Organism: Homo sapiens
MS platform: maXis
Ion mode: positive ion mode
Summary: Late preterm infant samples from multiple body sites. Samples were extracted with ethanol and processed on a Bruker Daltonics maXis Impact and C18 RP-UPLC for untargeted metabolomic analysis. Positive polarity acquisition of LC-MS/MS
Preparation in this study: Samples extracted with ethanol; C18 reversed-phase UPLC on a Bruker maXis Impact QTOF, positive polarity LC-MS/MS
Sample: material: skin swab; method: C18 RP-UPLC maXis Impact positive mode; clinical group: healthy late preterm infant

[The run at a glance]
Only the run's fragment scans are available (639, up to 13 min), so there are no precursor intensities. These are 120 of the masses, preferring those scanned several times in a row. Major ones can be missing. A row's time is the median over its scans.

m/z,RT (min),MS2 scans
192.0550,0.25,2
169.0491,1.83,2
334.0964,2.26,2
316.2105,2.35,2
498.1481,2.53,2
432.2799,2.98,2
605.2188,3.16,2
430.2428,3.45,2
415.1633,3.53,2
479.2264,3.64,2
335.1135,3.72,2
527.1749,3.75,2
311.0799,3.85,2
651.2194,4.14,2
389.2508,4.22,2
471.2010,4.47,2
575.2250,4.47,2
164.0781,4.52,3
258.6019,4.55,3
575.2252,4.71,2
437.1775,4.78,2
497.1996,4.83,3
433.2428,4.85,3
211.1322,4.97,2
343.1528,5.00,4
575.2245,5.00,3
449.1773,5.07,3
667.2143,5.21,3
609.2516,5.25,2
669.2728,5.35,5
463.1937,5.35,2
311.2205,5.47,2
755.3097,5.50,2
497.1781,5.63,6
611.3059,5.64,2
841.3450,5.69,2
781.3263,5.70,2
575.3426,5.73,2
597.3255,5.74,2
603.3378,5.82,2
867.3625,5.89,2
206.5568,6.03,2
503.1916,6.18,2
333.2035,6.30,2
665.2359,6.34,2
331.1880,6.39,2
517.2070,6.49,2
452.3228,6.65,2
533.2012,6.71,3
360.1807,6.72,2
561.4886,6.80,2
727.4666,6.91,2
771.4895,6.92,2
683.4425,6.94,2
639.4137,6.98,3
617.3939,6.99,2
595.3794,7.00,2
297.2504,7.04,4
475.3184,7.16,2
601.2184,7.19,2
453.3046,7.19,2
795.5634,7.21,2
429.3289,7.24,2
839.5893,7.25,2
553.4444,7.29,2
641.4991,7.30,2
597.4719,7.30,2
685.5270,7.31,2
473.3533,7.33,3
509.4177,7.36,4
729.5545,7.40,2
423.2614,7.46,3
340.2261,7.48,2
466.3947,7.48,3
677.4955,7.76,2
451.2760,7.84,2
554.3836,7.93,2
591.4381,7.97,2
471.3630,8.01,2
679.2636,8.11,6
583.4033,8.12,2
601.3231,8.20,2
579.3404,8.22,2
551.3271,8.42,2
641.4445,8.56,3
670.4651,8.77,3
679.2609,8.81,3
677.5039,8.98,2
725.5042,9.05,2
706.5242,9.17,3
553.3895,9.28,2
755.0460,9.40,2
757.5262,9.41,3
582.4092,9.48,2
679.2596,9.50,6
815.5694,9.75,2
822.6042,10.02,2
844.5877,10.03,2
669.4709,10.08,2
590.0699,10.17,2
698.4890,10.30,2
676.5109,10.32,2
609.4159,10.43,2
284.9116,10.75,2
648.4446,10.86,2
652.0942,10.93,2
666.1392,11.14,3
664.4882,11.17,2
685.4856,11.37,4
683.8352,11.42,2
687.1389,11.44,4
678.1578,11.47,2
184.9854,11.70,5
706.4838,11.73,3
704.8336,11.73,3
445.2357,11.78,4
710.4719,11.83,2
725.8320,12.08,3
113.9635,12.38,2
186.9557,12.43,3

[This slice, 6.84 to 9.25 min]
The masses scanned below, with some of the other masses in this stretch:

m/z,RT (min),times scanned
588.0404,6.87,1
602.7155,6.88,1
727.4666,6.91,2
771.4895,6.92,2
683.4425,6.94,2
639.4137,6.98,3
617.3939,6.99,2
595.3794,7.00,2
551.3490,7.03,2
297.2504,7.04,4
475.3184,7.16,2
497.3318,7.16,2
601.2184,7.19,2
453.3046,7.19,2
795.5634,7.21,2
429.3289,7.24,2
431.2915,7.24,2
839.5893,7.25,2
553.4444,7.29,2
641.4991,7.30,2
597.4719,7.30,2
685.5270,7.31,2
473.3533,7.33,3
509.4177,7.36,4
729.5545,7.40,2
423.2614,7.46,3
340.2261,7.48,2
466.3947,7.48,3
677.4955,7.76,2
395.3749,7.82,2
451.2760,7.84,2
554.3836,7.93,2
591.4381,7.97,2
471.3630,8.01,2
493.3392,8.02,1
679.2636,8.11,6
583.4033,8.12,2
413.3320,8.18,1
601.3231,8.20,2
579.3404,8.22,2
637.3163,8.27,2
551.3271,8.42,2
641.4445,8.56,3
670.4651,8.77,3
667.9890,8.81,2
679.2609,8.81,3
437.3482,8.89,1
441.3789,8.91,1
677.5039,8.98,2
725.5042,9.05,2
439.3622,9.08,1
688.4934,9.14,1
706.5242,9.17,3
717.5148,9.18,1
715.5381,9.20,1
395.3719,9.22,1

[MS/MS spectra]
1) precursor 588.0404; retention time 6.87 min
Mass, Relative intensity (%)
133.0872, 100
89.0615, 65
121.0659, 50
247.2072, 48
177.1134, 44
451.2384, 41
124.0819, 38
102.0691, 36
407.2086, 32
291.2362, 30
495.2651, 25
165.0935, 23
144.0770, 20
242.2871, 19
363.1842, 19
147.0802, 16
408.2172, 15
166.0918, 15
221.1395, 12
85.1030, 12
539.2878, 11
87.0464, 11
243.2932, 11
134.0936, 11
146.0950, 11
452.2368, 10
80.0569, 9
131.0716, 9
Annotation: Low-mass fragments fit 89.0615 C4H9O2+, 85.1030 C6H13+. Often a marker: 89.0615 (polyethylene glycol unit); isomers are possible.

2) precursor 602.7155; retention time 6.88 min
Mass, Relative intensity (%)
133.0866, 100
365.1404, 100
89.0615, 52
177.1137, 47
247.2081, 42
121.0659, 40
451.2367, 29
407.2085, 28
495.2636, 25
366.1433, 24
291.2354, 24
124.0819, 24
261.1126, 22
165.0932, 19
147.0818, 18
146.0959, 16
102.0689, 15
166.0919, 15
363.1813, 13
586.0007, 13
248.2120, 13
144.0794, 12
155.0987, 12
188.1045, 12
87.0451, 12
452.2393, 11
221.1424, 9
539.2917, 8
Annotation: Low-mass fragments fit 89.0615 C4H9O2+, 87.0451 C4H7O2+. Often a marker: 89.0615 (polyethylene glycol unit); isomers are possible.

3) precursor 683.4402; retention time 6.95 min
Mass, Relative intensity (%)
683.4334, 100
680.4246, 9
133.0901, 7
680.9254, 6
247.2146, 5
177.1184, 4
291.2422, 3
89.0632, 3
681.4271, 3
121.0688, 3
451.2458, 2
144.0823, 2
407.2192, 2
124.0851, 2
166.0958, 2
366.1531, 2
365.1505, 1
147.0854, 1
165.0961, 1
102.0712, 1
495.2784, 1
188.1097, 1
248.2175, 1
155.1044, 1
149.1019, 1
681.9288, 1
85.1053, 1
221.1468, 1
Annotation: Best ion formula, uncertain: C35H64NaO11+. This scan alone may not settle the call.

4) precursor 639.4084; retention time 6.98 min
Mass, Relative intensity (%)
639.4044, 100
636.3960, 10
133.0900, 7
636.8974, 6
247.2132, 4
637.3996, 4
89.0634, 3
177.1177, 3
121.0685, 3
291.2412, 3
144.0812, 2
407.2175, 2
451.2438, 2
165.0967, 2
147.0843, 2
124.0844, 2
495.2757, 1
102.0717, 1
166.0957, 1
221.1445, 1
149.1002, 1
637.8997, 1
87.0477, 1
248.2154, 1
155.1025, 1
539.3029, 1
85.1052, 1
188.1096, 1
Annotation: Best ion formula, uncertain: C33H60NaO10+. This scan alone may not settle the call.

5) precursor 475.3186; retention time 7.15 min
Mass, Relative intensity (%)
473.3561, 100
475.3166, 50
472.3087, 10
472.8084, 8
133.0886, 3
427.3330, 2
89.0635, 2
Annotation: Best ion formula, uncertain: C27H43N2O5+. This spectrum alone may not be enough to confirm it. Much of the strong signal is not assigned to this ion.

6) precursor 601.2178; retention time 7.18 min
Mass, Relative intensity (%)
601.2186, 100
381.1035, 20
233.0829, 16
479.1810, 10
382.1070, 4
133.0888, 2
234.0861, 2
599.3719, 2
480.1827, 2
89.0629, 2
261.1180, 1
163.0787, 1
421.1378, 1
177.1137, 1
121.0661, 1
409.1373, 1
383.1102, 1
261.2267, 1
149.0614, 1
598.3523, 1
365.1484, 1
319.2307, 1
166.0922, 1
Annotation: Best ion formula, uncertain: C25H38NaO15+. This spectrum alone may not be enough to confirm it. Confidence 0.62.
Fragment ions:
601.2186 C25H38NaO15+ precursor
479.1810 C20H31O13+
421.1378 C17H25O12+
233.0829 C13H13O4+
177.1137 C8H17O4+

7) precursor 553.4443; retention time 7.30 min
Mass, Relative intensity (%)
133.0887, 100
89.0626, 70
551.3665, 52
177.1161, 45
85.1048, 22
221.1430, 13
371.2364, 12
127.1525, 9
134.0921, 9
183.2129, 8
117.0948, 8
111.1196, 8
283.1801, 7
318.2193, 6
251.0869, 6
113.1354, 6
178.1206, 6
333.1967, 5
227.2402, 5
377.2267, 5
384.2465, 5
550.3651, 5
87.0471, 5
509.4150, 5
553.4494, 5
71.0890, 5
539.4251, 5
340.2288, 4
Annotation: Best ion formula, uncertain: C28H61N2O8+. Another ion of the same compound would help confirm this. Confidence 0.86.
Fragment ions:
553.4494 C28H61N2O8+ precursor
539.4251 C27H59N2O8+
509.4150 C26H57N2O7+
371.2364 C15H35N2O8+
183.2129 C13H27+

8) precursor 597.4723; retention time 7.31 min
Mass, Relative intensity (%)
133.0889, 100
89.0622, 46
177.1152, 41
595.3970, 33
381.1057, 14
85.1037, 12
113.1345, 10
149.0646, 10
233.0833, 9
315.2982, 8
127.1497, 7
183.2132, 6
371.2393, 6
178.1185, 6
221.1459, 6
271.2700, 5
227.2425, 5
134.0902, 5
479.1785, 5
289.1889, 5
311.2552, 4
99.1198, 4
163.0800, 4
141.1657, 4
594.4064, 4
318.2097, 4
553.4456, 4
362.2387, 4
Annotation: Low-mass fragments fit 127.1497 C9H19+, 113.1345 C8H17+.

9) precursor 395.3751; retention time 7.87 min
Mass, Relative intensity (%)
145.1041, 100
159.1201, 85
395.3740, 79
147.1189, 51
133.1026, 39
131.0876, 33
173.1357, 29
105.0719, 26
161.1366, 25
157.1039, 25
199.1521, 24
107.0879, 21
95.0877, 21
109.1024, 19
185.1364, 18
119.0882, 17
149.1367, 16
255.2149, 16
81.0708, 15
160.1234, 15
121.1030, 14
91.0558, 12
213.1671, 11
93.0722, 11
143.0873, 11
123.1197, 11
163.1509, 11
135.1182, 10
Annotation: Low-mass fragments fit 135.1182 C10H15+, 121.1030 C9H13+, 109.1024 C8H13+, 81.0708 C6H9+.

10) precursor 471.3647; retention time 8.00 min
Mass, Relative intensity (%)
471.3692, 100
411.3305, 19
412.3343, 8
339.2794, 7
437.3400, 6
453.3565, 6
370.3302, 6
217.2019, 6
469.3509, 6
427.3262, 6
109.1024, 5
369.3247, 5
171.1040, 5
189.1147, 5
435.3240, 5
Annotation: Neutral losses: H2O to 453.3565. Low-mass fragments fit 109.1024 C8H13+.

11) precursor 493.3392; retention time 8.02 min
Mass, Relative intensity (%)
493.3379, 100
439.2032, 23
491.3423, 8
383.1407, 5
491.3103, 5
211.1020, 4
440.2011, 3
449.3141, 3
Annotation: Best ion formula, uncertain: C29H46N2NaO3+. Another ion of the same compound would help confirm this.

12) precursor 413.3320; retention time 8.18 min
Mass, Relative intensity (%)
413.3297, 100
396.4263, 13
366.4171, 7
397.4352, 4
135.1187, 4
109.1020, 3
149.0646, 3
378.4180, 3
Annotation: Low-mass fragments fit 135.1187 C10H15+, 109.1020 C8H13+.

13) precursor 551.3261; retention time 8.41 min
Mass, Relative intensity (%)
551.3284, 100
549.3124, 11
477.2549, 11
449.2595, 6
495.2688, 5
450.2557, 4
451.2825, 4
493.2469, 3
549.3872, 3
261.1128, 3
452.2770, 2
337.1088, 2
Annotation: Best ion formula, uncertain: C33H44FN2O4+. This scan alone may not settle the call. Confidence 0.72.
Fragment ions:
551.3284 C33H44FN2O4+ precursor
495.2688 C29H36FN2O4+
493.2469 C29H34FN2O4+
477.2549 C29H34FN2O3+
451.2825 C29H39O4+
261.1128 C15H17O4+
Ranked candidates for C33H43FN2O4 [M+H]+:
Cc1nc2c(cc(C3CCC(C)(C)CC3)n2C)c(-c2cc(F)c3c(c2C)CCCO3)c1C(OC(C)(C)C)C(=O)O: 27%
none of these: 73%

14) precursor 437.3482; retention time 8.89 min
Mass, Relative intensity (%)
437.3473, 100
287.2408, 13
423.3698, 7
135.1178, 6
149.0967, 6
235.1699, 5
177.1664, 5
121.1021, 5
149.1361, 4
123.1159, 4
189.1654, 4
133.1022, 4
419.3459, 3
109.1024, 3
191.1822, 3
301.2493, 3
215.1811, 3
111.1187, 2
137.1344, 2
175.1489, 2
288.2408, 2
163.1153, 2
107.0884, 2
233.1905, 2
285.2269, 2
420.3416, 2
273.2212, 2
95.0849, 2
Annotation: Low-mass fragments fit 137.1344 C10H17+, 135.1178 C10H15+, 121.1021 C9H13+, 111.1187 C8H15+, 109.1024 C8H13+.

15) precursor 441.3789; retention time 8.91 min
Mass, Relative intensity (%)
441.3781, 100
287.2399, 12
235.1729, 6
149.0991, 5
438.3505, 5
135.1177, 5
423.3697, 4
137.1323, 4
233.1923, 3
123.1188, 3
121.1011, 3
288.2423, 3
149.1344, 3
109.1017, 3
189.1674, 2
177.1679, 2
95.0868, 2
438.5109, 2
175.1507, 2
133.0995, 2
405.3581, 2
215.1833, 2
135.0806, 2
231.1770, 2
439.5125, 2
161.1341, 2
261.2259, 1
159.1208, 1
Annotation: Likely 11-oxo-alpha-amyrin, CC1CCC2(C)CCC3(C)C(=CC(=O)C4C5(C)CCC(O)C(C)(C)C5CCC43C)C2C1C (C30H48O2, [M+H]+). Confidence 0.71. Likely class: Prenol lipids.
Fragment ions:
441.3781 C30H49O2+ precursor
287.2399 C20H31O+
233.1923 C16H25O+
231.1770 C16H23O+
161.1341 C12H17+
149.1344 C11H17+
137.1323 C10H17+
135.1177 C10H15+
135.0806 C9H11O+
123.1188 C9H15+
121.1011 C9H13+
109.1017 C8H13+
95.0868 C7H11+
Ranked candidates for C30H48O2 [M+H]+:
11-oxo-alpha-amyrin, CC1CCC2(C)CCC3(C)C(=CC(=O)C4C5(C)CCC(O)C(C)(C)C5CCC43C)C2C1C: 71%
11-oxo-beta-amyrin, CC1(C)CCC2(C)CCC3(C)C(=CC(=O)C4C5(C)CCC(O)C(C)(C)C5CCC43C)C2C1: 16%
none of these: 13%

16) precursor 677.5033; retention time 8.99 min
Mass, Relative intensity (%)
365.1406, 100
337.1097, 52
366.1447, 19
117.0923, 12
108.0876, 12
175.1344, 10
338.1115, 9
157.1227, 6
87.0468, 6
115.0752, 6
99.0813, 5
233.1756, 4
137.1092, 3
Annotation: Best ion formula, uncertain: C37H70N2NaO7+. This scan alone may not settle the call.

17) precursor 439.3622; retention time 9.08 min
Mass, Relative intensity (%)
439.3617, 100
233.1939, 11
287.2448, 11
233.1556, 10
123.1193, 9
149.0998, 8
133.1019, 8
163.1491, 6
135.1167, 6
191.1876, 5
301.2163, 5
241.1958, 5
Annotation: The ion is C30H47O2+. This scan alone may not settle the call.

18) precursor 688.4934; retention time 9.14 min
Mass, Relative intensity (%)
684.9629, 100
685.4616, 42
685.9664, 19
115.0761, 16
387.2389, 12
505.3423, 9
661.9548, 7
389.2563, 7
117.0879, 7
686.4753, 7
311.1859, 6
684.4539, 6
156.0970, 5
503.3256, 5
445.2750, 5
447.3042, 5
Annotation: Best ion formula, uncertain: C37H70NO10+. Another ion of the same compound would help confirm this. Much of the strong signal is not assigned to this ion.

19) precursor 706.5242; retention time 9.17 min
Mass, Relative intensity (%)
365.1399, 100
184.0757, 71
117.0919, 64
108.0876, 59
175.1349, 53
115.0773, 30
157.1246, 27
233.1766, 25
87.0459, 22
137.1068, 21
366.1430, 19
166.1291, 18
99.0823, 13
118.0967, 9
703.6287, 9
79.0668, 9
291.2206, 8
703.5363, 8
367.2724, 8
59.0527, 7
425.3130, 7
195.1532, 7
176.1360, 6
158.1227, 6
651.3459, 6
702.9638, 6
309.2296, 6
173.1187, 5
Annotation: Best ion formula, uncertain: C41H73NO6P+. Another ion of the same compound would help confirm this.

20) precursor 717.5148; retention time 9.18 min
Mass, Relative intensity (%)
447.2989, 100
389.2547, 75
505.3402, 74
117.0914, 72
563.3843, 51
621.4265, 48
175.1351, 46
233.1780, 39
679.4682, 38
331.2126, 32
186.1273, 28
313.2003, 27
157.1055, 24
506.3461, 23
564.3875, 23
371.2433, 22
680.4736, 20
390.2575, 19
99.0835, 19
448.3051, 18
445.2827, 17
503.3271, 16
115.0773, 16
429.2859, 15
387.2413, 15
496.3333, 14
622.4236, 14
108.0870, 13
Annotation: Low-mass fragments fit 115.0773 C6H11O2+.

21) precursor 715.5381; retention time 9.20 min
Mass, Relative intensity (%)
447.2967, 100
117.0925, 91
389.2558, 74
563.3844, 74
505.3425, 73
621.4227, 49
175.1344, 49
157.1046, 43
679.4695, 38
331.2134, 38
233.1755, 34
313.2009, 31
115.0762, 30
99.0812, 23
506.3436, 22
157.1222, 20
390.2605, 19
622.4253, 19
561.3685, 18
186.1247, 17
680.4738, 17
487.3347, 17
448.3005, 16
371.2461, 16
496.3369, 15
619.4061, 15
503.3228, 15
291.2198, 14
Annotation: Ranked ion formulas (unconfirmed): C40H75O10+ 0.14.

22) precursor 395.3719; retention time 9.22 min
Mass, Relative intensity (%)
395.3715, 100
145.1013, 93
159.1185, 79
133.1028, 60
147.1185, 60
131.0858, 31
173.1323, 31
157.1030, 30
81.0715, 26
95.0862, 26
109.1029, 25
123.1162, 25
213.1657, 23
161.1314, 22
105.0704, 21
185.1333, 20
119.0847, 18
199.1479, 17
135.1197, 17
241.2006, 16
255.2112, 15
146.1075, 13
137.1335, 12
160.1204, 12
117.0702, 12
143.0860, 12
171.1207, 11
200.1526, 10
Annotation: Best ion formula, uncertain: C29H47+. Confidence 0.84. Likely class: Steroids and steroid derivatives. This scan alone may not settle the call.
Fragment ions:
395.3715 C29H47+ precursor
255.2112 C19H27+
213.1657 C16H21+
199.1479 C15H19+
185.1333 C14H17+
173.1323 C13H17+
161.1314 C12H17+
159.1185 C12H15+
157.1030 C12H13+
147.1185 C11H15+
145.1013 C11H13+
143.0860 C11H11+
137.1335 C10H17+
133.1028 C10H13+
131.0858 C10H11+
123.1162 C9H15+
119.0847 C9H11+
117.0702 C9H9+
109.1029 C8H13+
105.0704 C8H9+
95.0862 C7H11+
81.0715 C6H9+
Ranked candidates:
Ikshusterol, CCC(CCC(C)C1CCC2C3C(O)C=C4CC(O)CCC4(C)C3CCC12C)C(C)C as [M+H-2H2O]+: 13%
Stigmast-4-ene-3,6-diol, CCC(CCC(C)C1CCC2C3CC(O)C4=CC(O)CCC4(C)C3CCC12C)C(C)C as [M+H-2H2O]+: 3%
CCC(CCC(C)C1CCC2C3C=CC4=CC=CCC4(C)C3CCC12C)C(C)C as [M+H]+: 3%
none of these: 81%

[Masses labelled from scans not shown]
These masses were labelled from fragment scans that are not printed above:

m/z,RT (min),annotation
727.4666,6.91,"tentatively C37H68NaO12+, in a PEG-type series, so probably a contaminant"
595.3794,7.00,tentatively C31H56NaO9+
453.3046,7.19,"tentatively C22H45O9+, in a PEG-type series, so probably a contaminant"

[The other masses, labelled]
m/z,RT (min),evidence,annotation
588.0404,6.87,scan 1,unassigned
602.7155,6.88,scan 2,unassigned
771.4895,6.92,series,"likely an ethoxylated polymer, one of a series 44.026 Da apart in neutral mass"
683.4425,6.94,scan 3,"tentatively C35H64NaO11+, in a PEG-type series, so probably a contaminant"
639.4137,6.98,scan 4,"tentatively C33H60NaO10+, in a PEG-type series, so probably a contaminant"
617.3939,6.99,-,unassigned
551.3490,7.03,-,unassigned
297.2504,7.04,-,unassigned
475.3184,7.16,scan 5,tentatively C27H43N2O5+ (the spectrum may be mixed)
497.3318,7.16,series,"likely an ethoxylated polymer, one of a series 44.026 Da apart in neutral mass"
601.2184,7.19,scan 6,tentatively C25H38NaO15+
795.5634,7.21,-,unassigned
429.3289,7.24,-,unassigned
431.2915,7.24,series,"likely an ethoxylated polymer, one of a series 44.026 Da apart in neutral mass"
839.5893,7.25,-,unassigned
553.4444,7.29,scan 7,tentatively C28H61N2O8+
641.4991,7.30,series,"likely an ethoxylated polymer, one of a series 44.026 Da apart in neutral mass"
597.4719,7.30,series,"likely an ethoxylated polymer, one of a series 44.026 Da apart in neutral mass"
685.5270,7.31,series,"likely an ethoxylated polymer, one of a series 44.026 Da apart in neutral mass"
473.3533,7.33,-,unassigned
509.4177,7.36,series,"likely an ethoxylated polymer, one of a series 44.026 Da apart in neutral mass"
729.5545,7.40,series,"likely an ethoxylated polymer, one of a series 44.026 Da apart in neutral mass"
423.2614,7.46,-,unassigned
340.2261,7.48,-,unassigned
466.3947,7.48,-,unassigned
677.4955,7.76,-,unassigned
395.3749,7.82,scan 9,unassigned
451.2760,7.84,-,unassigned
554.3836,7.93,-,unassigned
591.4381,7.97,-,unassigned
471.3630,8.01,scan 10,unassigned
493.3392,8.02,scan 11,tentatively C29H46N2NaO3+
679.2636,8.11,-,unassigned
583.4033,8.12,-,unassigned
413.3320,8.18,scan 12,unassigned
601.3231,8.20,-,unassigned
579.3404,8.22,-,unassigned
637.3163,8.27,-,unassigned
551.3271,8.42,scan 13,tentatively C33H44FN2O4+
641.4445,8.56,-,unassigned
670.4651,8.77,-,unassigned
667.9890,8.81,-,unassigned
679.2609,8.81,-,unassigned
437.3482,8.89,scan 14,unassigned
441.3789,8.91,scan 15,"likely 11-oxo-alpha-amyrin, C30H48O2 [M+H]+"
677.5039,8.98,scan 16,tentatively C37H70N2NaO7+
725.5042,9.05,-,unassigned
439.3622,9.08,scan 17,probably C30H47O2+
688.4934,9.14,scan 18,tentatively C37H70NO10+ (the spectrum may be mixed)
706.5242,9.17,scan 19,tentatively C41H73NO6P+
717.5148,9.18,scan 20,unassigned
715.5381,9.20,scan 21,unassigned
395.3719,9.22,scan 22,tentatively C29H47+